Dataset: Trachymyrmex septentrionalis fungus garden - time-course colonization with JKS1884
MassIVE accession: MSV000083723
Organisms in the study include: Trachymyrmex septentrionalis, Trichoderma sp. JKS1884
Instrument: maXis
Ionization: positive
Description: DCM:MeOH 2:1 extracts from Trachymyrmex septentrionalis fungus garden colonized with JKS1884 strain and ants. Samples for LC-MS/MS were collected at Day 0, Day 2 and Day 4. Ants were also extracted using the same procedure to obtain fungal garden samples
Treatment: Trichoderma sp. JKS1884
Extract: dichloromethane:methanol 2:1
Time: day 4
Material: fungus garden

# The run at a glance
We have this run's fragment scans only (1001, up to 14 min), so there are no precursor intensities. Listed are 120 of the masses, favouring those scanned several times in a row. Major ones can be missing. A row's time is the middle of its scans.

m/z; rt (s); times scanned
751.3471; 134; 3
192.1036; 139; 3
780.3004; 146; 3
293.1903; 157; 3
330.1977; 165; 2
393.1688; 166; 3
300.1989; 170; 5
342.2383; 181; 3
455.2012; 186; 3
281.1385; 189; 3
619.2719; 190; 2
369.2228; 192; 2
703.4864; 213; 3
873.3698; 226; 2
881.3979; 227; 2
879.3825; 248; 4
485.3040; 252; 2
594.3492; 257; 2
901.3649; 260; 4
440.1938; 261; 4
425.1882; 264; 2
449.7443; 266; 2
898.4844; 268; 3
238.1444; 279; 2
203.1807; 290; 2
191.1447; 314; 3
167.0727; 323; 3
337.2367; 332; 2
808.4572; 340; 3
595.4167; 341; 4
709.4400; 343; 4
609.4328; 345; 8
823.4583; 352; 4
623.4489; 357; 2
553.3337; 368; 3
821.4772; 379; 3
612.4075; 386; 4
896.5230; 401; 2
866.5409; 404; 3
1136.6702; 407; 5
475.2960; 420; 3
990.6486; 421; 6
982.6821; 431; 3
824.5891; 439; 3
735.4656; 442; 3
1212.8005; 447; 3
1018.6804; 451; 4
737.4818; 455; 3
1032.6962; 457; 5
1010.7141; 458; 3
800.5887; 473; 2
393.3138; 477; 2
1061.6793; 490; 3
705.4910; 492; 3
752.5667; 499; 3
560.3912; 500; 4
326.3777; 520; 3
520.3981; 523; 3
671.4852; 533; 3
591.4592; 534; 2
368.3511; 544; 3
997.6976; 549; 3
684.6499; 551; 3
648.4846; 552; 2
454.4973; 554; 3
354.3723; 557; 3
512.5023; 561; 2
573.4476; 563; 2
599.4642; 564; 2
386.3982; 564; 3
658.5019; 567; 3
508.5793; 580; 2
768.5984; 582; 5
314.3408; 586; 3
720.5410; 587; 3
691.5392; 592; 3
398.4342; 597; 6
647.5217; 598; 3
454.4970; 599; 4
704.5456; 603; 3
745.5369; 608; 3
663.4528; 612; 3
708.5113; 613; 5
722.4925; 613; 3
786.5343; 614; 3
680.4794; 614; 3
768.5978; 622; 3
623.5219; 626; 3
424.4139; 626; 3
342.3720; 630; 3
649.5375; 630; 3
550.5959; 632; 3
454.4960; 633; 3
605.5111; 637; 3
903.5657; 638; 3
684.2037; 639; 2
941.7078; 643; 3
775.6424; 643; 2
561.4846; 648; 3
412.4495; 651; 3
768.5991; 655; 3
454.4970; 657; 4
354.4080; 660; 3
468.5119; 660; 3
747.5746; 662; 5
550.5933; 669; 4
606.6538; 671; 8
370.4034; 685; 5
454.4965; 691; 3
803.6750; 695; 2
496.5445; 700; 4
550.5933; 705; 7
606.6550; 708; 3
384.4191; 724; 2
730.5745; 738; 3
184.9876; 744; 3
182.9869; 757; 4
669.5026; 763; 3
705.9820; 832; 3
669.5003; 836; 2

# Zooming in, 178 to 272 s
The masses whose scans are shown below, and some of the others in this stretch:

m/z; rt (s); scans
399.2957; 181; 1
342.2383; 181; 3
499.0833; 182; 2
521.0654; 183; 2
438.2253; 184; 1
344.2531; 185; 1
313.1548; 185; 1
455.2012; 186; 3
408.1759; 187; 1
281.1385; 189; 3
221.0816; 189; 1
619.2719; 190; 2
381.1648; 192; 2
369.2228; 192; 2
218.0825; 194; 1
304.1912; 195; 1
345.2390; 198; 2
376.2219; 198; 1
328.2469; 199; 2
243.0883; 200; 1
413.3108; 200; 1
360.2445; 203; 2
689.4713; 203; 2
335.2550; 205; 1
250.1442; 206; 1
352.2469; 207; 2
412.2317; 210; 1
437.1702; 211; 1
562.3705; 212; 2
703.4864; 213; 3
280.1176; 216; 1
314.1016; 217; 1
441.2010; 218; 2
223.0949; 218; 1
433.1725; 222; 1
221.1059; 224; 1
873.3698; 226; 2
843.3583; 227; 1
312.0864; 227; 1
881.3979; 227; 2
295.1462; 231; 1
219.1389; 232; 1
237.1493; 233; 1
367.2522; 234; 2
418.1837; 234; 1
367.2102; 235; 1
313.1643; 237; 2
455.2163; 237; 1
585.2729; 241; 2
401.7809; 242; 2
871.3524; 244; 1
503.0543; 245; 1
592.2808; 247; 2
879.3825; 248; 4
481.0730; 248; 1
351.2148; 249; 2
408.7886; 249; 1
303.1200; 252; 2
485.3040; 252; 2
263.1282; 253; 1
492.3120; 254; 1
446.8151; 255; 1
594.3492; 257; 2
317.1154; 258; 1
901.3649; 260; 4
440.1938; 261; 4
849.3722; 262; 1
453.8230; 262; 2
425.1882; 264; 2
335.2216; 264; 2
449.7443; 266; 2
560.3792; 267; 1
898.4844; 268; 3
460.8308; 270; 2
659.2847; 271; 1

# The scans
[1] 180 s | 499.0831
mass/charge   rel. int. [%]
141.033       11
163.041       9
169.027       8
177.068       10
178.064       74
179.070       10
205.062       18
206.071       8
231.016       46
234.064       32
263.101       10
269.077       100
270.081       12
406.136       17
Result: Likely calcium adduct ion: CaC16H24N2O12Na+. (p = 0.50)

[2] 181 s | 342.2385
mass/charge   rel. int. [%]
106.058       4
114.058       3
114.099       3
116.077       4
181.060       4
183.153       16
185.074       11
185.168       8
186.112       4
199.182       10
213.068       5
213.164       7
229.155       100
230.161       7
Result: [M+H]+ of C17H31N3O4; a weak lead is diprotin A, CCC(C)C(N)C(=O)N1CCCC1C(=O)NC(C(=O)O)C(C)CC or something close to it. (p = 0.58). Likely class: Carboxylic acids and derivatives.
Peaks:
- m/z 199.182 C11H23N2O+ (C6H9NO3 lost)
- m/z 213.164 C16H21+
- m/z 229.155 C11H21N2O3+ (C6H11NO lost)
Ranked candidates for C17H31N3O4 [M+H]+:
- diprotin A, CCC(C)C(N)C(=O)N1CCCC1C(=O)NC(C(=O)O)C(C)CC 0.31
- CCC(C)C(N)C(=O)N1CCC(C(=O)NC(C(=O)O)C(C)C)CC1 0.06
- CC(C)CC(N)C(=O)N1CCC(C(=O)NC(C(=O)O)C(C)C)CC1 0.03
- Ile-Pro-Leu, CCC(C)C(N)C(=O)N1CCCC1C(=O)NC(CC(C)C)C(=O)O 0.03
- not listed 0.57

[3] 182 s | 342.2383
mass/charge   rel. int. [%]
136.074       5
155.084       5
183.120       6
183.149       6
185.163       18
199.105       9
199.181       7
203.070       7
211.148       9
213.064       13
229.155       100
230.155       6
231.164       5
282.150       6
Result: [M+H]+ of C17H31N3O4; a weak lead is diprotin A, CCC(C)C(N)C(=O)N1CCCC1C(=O)NC(C(=O)O)C(C)CC or something close to it. (p = 0.58). Likely class: Carboxylic acids and derivatives.
Peaks:
- m/z 183.149 C10H19N2O+ (C7H13NO3 lost)
- m/z 199.181 C11H23N2O+ (C6H9NO3 lost)
- m/z 211.148 C16H19+
- m/z 229.155 C11H21N2O3+ (C6H11NO lost)
- m/z 230.155 C15H20NO+
Ranked candidates for C17H31N3O4 [M+H]+:
- diprotin A, CCC(C)C(N)C(=O)N1CCCC1C(=O)NC(C(=O)O)C(C)CC 0.34
- CCC(C)C(N)C(=O)N1CCC(C(=O)NC(C(=O)O)C(C)C)CC1 0.04
- not listed 0.62

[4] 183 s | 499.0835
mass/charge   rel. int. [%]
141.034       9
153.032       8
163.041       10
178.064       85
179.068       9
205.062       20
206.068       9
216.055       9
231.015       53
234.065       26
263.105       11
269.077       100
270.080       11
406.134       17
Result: Likely calcium adduct ion: CaC16H24N2O12Na+. (p = 0.50)

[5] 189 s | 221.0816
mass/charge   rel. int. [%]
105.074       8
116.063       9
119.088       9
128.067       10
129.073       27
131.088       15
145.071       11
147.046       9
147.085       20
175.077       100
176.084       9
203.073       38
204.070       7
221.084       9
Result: Ion formula probably C12H13O4+.

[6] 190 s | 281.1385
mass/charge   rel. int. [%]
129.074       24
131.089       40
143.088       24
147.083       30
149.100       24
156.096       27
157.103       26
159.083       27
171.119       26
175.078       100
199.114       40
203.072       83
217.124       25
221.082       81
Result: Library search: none. No formula scored well. Mass differences fit CH2O2 + H2O to 217.124. Low-mass fragments fit 171.119 C13H15+, 157.103 C12H13+.

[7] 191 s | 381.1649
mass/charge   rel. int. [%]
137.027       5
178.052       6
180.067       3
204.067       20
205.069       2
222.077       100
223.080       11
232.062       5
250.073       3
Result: C18H25N2O7+; most likely C18H24N2O7 as [M+H]+. No structure assigned. (p = 0.81). Likely class: Carboxylic acids and derivatives.
Peaks:
- m/z 204.067 C11H10NO3+ (C7H15NO4 lost)
- m/z 222.077 C11H12NO4+ (C7H13NO3 lost)
- m/z 232.062 C12H10NO4+ (C6H15NO3 lost)

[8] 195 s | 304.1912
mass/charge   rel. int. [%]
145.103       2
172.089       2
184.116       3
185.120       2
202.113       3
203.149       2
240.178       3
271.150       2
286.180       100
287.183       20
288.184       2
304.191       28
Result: Ion formula probably C18H26NO3+. A better scan would help confirm this.

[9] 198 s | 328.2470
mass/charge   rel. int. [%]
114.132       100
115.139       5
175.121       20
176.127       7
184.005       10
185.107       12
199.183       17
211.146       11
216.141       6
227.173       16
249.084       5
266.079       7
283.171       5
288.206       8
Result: Ion formula probably C18H34NO4+. Much of the strong signal is not assigned to this ion.

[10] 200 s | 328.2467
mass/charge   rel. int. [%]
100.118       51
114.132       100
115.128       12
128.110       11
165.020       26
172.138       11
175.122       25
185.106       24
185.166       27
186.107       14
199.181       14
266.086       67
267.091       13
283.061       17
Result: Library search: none. No formula scored well.

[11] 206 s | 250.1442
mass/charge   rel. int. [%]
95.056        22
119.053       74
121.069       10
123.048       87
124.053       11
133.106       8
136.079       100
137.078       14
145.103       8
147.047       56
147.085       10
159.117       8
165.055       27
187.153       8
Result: Composition C14H20NO3+; not identified further. Much of the strong signal is not assigned to this ion.

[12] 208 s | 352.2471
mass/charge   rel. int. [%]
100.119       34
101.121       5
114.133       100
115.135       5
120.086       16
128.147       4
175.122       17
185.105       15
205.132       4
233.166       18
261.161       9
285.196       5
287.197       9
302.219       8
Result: Ion formula probably C20H34NO4+. A better scan would help confirm this. Much of the strong signal is not assigned to this ion.

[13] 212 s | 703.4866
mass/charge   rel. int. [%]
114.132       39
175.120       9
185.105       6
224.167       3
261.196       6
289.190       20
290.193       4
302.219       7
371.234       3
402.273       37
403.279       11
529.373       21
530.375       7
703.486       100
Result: Ion formula probably C36H63N8O6+. (p = 0.67).
Peaks:
- m/z 175.120 C6H15N4O2+
- m/z 185.105 C7H13N4O2+
- m/z 224.167 C13H22NO2+
- m/z 402.273 C18H36N5O5+
- m/z 529.373 C25H49N6O6+ (C11H14N2 lost)
- m/z 703.486 C36H63N8O6+ precursor
Ranked candidates for C36H62N8O6 [M+H]+:
- CCC(C)C(C(=O)NC(CCCN=C(N)N)C(=O)O)N(C)C(=O)C(CC(C)C)NC(=O)C(Cc1ccccc1)NC(=O)C(CC(C)C)N(C)C 0.17
- not listed 0.83

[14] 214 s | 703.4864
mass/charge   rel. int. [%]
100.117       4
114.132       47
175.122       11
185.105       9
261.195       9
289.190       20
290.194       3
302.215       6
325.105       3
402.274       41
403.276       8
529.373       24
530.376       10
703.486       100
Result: Ion formula probably C36H63N8O6+. (p = 0.67).
Peaks:
- m/z 185.105 C7H13N4O2+
- m/z 402.274 C18H36N5O5+
- m/z 529.373 C25H49N6O6+ (C11H14N2 lost)
- m/z 703.486 C36H63N8O6+ precursor
Ranked candidates for C36H62N8O6 [M+H]+:
- CCC(C)C(C(=O)NC(CCCN=C(N)N)C(=O)O)N(C)C(=O)C(CC(C)C)NC(=O)C(Cc1ccccc1)NC(=O)C(CC(C)C)N(C)C 0.17
- not listed 0.83

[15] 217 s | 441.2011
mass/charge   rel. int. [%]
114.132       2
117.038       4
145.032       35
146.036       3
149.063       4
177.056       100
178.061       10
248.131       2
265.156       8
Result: [M+H]+ of C24H28N2O6; a weak lead is Diferuloyl putrescine, COc1cc(C=CC(=O)NCCCCNC(=O)C=Cc2ccc(O)c(OC)c2)ccc1O or something close to it. A better scan would help confirm this. (p = 0.54).
Peaks:
- m/z 177.056 C10H9O3+
- m/z 265.156 C14H21N2O3+ (C10H8O3 lost)
Ranked candidates for C24H28N2O6 [M+H]+:
- Diferuloyl putrescine, COc1cc(C=CC(=O)NCCCCNC(=O)C=Cc2ccc(O)c(OC)c2)ccc1O 0.35
- not listed 0.65

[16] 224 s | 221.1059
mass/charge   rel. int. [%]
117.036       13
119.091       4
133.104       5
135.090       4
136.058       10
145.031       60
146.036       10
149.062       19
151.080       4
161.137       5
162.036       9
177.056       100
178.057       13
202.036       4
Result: Likely calcium adduct ion: CaC6H19N3O3+. (p = 0.62)

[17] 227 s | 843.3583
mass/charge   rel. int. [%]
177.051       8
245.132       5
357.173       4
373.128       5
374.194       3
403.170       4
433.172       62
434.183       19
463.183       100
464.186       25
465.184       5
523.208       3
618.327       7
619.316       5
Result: Ion formula probably C46H52N4NaO10+. (p = 0.78).
Peaks:
- m/z 177.051 C5H9N2O5+

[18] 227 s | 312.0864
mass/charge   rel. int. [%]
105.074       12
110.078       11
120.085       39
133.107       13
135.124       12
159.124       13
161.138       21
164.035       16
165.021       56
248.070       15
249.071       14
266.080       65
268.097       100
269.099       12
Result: Ion formula probably C17H14NO5+.

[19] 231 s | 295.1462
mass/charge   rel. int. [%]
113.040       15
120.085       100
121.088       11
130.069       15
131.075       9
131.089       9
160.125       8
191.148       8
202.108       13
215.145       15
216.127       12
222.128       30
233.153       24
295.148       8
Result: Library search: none. Formula candidates: C15H23N2O2S+ 0.09. Low-mass fragments fit 113.040 C9H5+.

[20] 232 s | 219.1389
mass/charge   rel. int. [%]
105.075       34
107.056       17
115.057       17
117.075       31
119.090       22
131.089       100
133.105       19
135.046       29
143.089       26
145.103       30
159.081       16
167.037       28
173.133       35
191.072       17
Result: C14H19O2+; most likely C14H18O2 as [M+H]+. No structure assigned. Much of the strong signal is not assigned to this ion.

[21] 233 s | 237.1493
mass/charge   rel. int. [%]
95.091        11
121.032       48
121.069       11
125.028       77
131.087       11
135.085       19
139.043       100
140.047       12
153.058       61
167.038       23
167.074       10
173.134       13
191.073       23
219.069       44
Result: Ion formula probably C14H21O3+. Another ion of the same compound would help confirm this. Much of the strong signal is not assigned to this ion.

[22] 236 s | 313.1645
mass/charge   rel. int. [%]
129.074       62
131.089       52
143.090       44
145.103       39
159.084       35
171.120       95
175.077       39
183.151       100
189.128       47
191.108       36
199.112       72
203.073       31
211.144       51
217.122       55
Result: Composition C16H25O6+; not identified further. A better scan would help confirm this. Much of the strong signal is not assigned to this ion.

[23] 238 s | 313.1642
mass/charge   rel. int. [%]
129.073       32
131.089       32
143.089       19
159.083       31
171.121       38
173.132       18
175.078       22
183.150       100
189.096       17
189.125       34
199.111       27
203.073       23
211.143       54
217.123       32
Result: Composition C16H25O6+; not identified further. A better scan would help confirm this. Much of the strong signal is not assigned to this ion.

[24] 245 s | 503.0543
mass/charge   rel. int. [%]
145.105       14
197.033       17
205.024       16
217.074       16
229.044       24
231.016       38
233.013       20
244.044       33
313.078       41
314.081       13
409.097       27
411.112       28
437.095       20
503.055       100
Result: Ion formula probably C20H20N2NaO8S2+. Another ion of the same compound would help confirm this. (p = 0.68).
Peaks:
- m/z 197.033 C9H6N2NaO2+
- m/z 205.024 C7H6N2NaO4+
- m/z 233.013 C8H9O6S+
- m/z 409.097 C20H20NNaO5S+•
- m/z 437.095 C20H18N2NaO8+ (H2S2 lost)
- m/z 503.055 C20H20N2NaO8S2+ precursor

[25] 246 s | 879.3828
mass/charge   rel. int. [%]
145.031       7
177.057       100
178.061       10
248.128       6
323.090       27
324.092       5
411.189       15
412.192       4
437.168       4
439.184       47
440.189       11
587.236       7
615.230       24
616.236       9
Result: C48H55N4O12+; most likely C48H54N4O12 as [M+H]+. No structure assigned. (p = 0.74).
Peaks:
- m/z 177.057 C10H9O3+
- m/z 323.090 C14H15N2O7+

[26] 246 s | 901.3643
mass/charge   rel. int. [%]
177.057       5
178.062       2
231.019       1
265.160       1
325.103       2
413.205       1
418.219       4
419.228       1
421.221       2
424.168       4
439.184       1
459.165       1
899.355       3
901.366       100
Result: Ion formula probably C48H54N4NaO12+. Another ion of the same compound would help confirm this. (p = 0.72).
Peaks:
- m/z 177.057 C13H7N+•
- m/z 265.160 C19H21O+
- m/z 901.366 C48H54N4NaO12+ precursor

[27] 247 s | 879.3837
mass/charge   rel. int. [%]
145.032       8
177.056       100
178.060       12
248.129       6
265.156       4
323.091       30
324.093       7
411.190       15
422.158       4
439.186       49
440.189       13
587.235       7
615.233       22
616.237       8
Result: C48H55N4O12+; most likely C48H54N4O12 as [M+H]+. No structure assigned. (p = 0.74).
Peaks:
- m/z 177.056 C10H9O3+
- m/z 248.129 C14H18NO3+
- m/z 265.156 C14H21N2O3+

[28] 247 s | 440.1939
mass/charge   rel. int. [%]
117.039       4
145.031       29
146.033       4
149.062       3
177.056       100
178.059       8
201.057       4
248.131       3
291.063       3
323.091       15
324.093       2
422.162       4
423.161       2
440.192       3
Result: Likely metal adduct ion. (p = 0.59)

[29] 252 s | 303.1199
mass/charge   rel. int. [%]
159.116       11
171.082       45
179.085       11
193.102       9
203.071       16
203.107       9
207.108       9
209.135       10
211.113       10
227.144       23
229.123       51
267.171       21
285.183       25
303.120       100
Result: Ion formula probably C15H20NaO5+.

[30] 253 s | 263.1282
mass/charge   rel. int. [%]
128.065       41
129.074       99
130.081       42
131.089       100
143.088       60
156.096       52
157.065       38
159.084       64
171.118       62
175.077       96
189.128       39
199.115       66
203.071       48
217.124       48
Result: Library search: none. No formula scored well. Mass differences fit CH2O2 to 217.124, CH2O2 + H2O to 199.115, C2H2O3 to 189.128. Low-mass fragments fit 171.118 C13H15+.

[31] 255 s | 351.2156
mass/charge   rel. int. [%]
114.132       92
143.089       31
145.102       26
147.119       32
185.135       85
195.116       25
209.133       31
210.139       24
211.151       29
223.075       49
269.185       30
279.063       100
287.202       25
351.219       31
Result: C20H31O5+; most likely C20H30O5 as [M+H]+. No structure assigned. Much of the strong signal is not assigned to this ion.

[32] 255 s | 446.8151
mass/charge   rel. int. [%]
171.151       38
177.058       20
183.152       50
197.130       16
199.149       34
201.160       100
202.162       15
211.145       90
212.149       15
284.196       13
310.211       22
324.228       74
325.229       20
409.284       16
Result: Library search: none. No formula scored well. Low-mass fragments fit 171.151 C9H19N2O+.

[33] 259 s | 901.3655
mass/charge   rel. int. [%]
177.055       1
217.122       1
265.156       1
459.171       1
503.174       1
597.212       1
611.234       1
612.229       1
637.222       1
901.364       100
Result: Ion formula probably C48H54N4NaO12+. Another ion of the same compound would help confirm this. (p = 0.57).
Peaks:
- m/z 177.055 C10H9O3+
- m/z 901.364 C48H54N4NaO12+ precursor

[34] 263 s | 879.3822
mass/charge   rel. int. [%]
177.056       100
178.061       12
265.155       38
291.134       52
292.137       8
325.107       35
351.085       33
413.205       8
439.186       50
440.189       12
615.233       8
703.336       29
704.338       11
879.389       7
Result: C48H55N4O12+; most likely C48H54N4O12 as [M+H]+. No structure assigned. (p = 0.84).
Peaks:
- m/z 177.056 C10H9O3+
- m/z 265.155 C14H21N2O3+
- m/z 291.134 C15H19N2O4+
- m/z 351.085 C15H15N2O8+
- m/z 879.389 C48H55N4O12+ precursor
Ranked candidates for C48H54N4O12 [M+H]+:
- COc1cc(C=CC(=O)NCCCCNC(=O)C=Cc2cc(OC)c3c(c2)C(C(=O)NCCCCNC(=O)C=Cc2ccc(O)c(OC)c2)C(c2ccc(O)c(OC)c2)O3)ccc1O (in silico) 0.12
- not listed 0.88

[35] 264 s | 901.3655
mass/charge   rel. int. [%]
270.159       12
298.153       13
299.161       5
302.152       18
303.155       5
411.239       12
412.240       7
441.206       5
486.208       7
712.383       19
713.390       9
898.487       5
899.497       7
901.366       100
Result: Ion formula probably C48H54N4NaO12+. Another ion of the same compound would help confirm this. (p = 0.69).
Peaks:
- m/z 270.159 C14H21N3NaO+
- m/z 298.153 C15H21N3NaO2+
- m/z 712.383 C45H50N3O5+ (C3H4NNaO7 lost)
- m/z 901.366 C48H54N4NaO12+ precursor

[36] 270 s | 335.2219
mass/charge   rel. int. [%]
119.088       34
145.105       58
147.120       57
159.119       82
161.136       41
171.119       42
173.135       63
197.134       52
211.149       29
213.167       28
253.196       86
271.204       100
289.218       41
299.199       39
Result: Composition C20H31O4+; not identified further. Another ion of the same compound would help confirm this. Much of the strong signal is not assigned to this ion.

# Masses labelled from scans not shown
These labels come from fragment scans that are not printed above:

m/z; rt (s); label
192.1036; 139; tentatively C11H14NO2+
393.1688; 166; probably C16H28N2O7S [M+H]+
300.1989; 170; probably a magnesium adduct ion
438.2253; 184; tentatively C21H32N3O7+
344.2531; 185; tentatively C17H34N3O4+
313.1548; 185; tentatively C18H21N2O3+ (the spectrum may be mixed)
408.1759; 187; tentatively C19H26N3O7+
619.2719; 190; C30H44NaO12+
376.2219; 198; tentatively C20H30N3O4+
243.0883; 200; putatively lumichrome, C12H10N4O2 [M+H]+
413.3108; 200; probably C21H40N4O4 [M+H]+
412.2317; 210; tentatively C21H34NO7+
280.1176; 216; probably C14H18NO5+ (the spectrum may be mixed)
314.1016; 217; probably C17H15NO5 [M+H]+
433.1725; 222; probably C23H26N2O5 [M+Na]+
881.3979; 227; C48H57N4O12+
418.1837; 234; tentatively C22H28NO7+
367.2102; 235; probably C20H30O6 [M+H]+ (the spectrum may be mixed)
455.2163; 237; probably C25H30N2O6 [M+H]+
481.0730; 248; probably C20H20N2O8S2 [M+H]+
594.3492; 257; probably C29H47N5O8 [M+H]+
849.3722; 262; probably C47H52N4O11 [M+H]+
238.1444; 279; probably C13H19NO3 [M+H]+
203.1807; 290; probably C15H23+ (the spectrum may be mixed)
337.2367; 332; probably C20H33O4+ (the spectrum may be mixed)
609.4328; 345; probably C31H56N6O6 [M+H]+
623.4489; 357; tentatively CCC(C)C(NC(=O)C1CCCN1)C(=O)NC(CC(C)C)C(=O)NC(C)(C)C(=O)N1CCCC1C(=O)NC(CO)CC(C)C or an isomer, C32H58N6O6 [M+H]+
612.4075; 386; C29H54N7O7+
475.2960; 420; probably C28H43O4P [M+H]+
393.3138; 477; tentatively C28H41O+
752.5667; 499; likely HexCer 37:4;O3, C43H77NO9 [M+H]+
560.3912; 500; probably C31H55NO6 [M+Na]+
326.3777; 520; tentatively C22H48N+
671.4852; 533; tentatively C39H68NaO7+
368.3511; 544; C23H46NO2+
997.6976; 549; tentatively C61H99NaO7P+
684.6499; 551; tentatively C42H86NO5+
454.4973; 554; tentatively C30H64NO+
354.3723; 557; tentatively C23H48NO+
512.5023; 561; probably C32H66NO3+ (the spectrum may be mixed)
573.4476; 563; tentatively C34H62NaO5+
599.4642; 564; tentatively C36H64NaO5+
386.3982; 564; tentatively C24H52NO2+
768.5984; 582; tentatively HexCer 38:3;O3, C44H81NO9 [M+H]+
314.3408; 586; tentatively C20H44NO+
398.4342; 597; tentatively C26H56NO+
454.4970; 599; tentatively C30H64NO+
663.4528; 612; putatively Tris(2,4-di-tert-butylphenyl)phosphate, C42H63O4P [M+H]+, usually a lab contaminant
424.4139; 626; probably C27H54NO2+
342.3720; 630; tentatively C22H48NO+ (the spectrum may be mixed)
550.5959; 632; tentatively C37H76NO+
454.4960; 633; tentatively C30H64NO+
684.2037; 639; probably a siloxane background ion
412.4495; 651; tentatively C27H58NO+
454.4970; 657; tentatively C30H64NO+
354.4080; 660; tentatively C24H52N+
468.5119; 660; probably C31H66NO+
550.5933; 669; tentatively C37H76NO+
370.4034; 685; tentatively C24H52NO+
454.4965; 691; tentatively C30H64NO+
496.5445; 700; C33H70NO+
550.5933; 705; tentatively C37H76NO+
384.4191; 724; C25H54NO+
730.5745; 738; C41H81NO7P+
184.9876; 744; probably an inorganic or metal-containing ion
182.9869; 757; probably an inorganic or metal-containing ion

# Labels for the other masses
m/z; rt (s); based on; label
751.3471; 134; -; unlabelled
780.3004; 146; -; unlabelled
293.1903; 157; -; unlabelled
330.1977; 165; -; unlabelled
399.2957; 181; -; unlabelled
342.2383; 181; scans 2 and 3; tentatively diprotin A or an isomer, C17H31N3O4 [M+H]+
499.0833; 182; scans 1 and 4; probably a calcium adduct ion
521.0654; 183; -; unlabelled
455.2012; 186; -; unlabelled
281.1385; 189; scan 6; unlabelled
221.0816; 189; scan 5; tentatively C12H13O4+
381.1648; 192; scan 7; probably C18H24N2O7 [M+H]+
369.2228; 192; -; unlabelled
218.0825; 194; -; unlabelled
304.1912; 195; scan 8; tentatively C18H26NO3+
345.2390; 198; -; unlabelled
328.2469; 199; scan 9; tentatively C18H34NO4+ (the spectrum may be mixed)
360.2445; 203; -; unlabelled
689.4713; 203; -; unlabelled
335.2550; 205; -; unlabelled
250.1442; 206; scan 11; probably C14H20NO3+ (the spectrum may be mixed)
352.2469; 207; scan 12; tentatively C20H34NO4+ (the spectrum may be mixed)
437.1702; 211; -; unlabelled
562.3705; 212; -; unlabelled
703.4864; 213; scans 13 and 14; tentatively C36H63N8O6+
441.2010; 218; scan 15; tentatively Diferuloyl putrescine or an isomer, C24H28N2O6 [M+H]+
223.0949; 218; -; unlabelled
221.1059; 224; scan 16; probably a calcium adduct ion
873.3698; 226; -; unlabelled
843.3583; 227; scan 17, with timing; probably [2M+Na]+ of the molecule that gives 433.1725 (C23H26N2O5)
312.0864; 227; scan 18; tentatively C17H14NO5+
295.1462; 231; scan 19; unlabelled
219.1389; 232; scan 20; probably C14H18O2 [M+H]+ (the spectrum may be mixed)
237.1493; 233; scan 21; tentatively C14H21O3+ (the spectrum may be mixed)
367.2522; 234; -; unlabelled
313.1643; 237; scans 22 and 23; probably C16H25O6+ (the spectrum may be mixed)
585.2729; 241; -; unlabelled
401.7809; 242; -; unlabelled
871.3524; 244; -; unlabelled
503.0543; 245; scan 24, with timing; probably [M+Na]+ of the molecule that gives 481.0730 (C20H20N2O8S2)
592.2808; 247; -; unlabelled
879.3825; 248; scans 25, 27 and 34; probably C48H54N4O12 [M+H]+
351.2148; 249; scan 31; probably C20H30O5 [M+H]+ (the spectrum may be mixed)
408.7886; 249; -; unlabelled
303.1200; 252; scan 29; tentatively C15H20NaO5+
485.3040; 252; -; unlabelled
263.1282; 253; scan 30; unlabelled
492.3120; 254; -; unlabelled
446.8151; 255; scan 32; unlabelled
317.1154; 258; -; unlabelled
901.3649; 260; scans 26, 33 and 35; tentatively C48H54N4NaO12+
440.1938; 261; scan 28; probably a metal adduct ion
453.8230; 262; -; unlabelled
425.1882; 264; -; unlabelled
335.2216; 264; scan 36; probably C20H31O4+ (the spectrum may be mixed)
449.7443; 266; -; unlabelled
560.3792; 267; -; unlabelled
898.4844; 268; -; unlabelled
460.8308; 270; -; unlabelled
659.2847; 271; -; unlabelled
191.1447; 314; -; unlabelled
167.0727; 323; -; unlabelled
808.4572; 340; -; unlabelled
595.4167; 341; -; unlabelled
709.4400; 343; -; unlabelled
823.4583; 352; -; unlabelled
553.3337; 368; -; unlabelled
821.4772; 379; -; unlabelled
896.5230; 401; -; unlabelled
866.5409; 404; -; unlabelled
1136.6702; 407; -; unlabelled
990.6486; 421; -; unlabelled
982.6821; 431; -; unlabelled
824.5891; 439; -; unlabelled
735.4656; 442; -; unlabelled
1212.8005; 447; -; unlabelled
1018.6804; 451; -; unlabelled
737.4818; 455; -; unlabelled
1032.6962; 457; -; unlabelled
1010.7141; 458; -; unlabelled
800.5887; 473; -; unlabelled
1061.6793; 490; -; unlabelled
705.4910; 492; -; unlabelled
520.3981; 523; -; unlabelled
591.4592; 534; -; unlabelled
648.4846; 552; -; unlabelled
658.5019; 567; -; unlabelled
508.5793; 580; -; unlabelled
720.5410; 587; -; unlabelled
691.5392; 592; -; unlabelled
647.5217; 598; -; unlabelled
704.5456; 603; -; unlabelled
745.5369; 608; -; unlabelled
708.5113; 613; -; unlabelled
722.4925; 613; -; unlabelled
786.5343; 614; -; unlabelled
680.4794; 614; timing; probably [M+NH4]+ of the molecule that gives 663.4528 (putatively Tris(2,4-di-tert-butylphenyl)phosphate), usually a lab contaminant
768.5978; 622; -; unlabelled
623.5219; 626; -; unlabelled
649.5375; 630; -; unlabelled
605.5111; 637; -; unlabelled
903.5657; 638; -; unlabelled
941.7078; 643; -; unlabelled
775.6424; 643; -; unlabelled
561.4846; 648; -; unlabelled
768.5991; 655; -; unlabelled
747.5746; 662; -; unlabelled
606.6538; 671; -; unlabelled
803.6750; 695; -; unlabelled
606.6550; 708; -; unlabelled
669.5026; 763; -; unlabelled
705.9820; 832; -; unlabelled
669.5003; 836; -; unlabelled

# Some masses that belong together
- At 222 s, 2 masses probably come from one molecule, C23H26N2O5: 433.1725 [M+Na]+ and 843.3583 [2M+Na]+.
- At 248 s, 2 masses probably come from one molecule, C20H20N2O8S2: 481.0730 [M+H]+ and 503.0543 [M+Na]+.
- At 612 s, 2 masses probably come from one molecule, putatively Tris(2,4-di-tert-butylphenyl)phosphate (C42H63O4P), usually a lab contaminant: 663.4528 [M+H]+ and 680.4794 [M+NH4]+.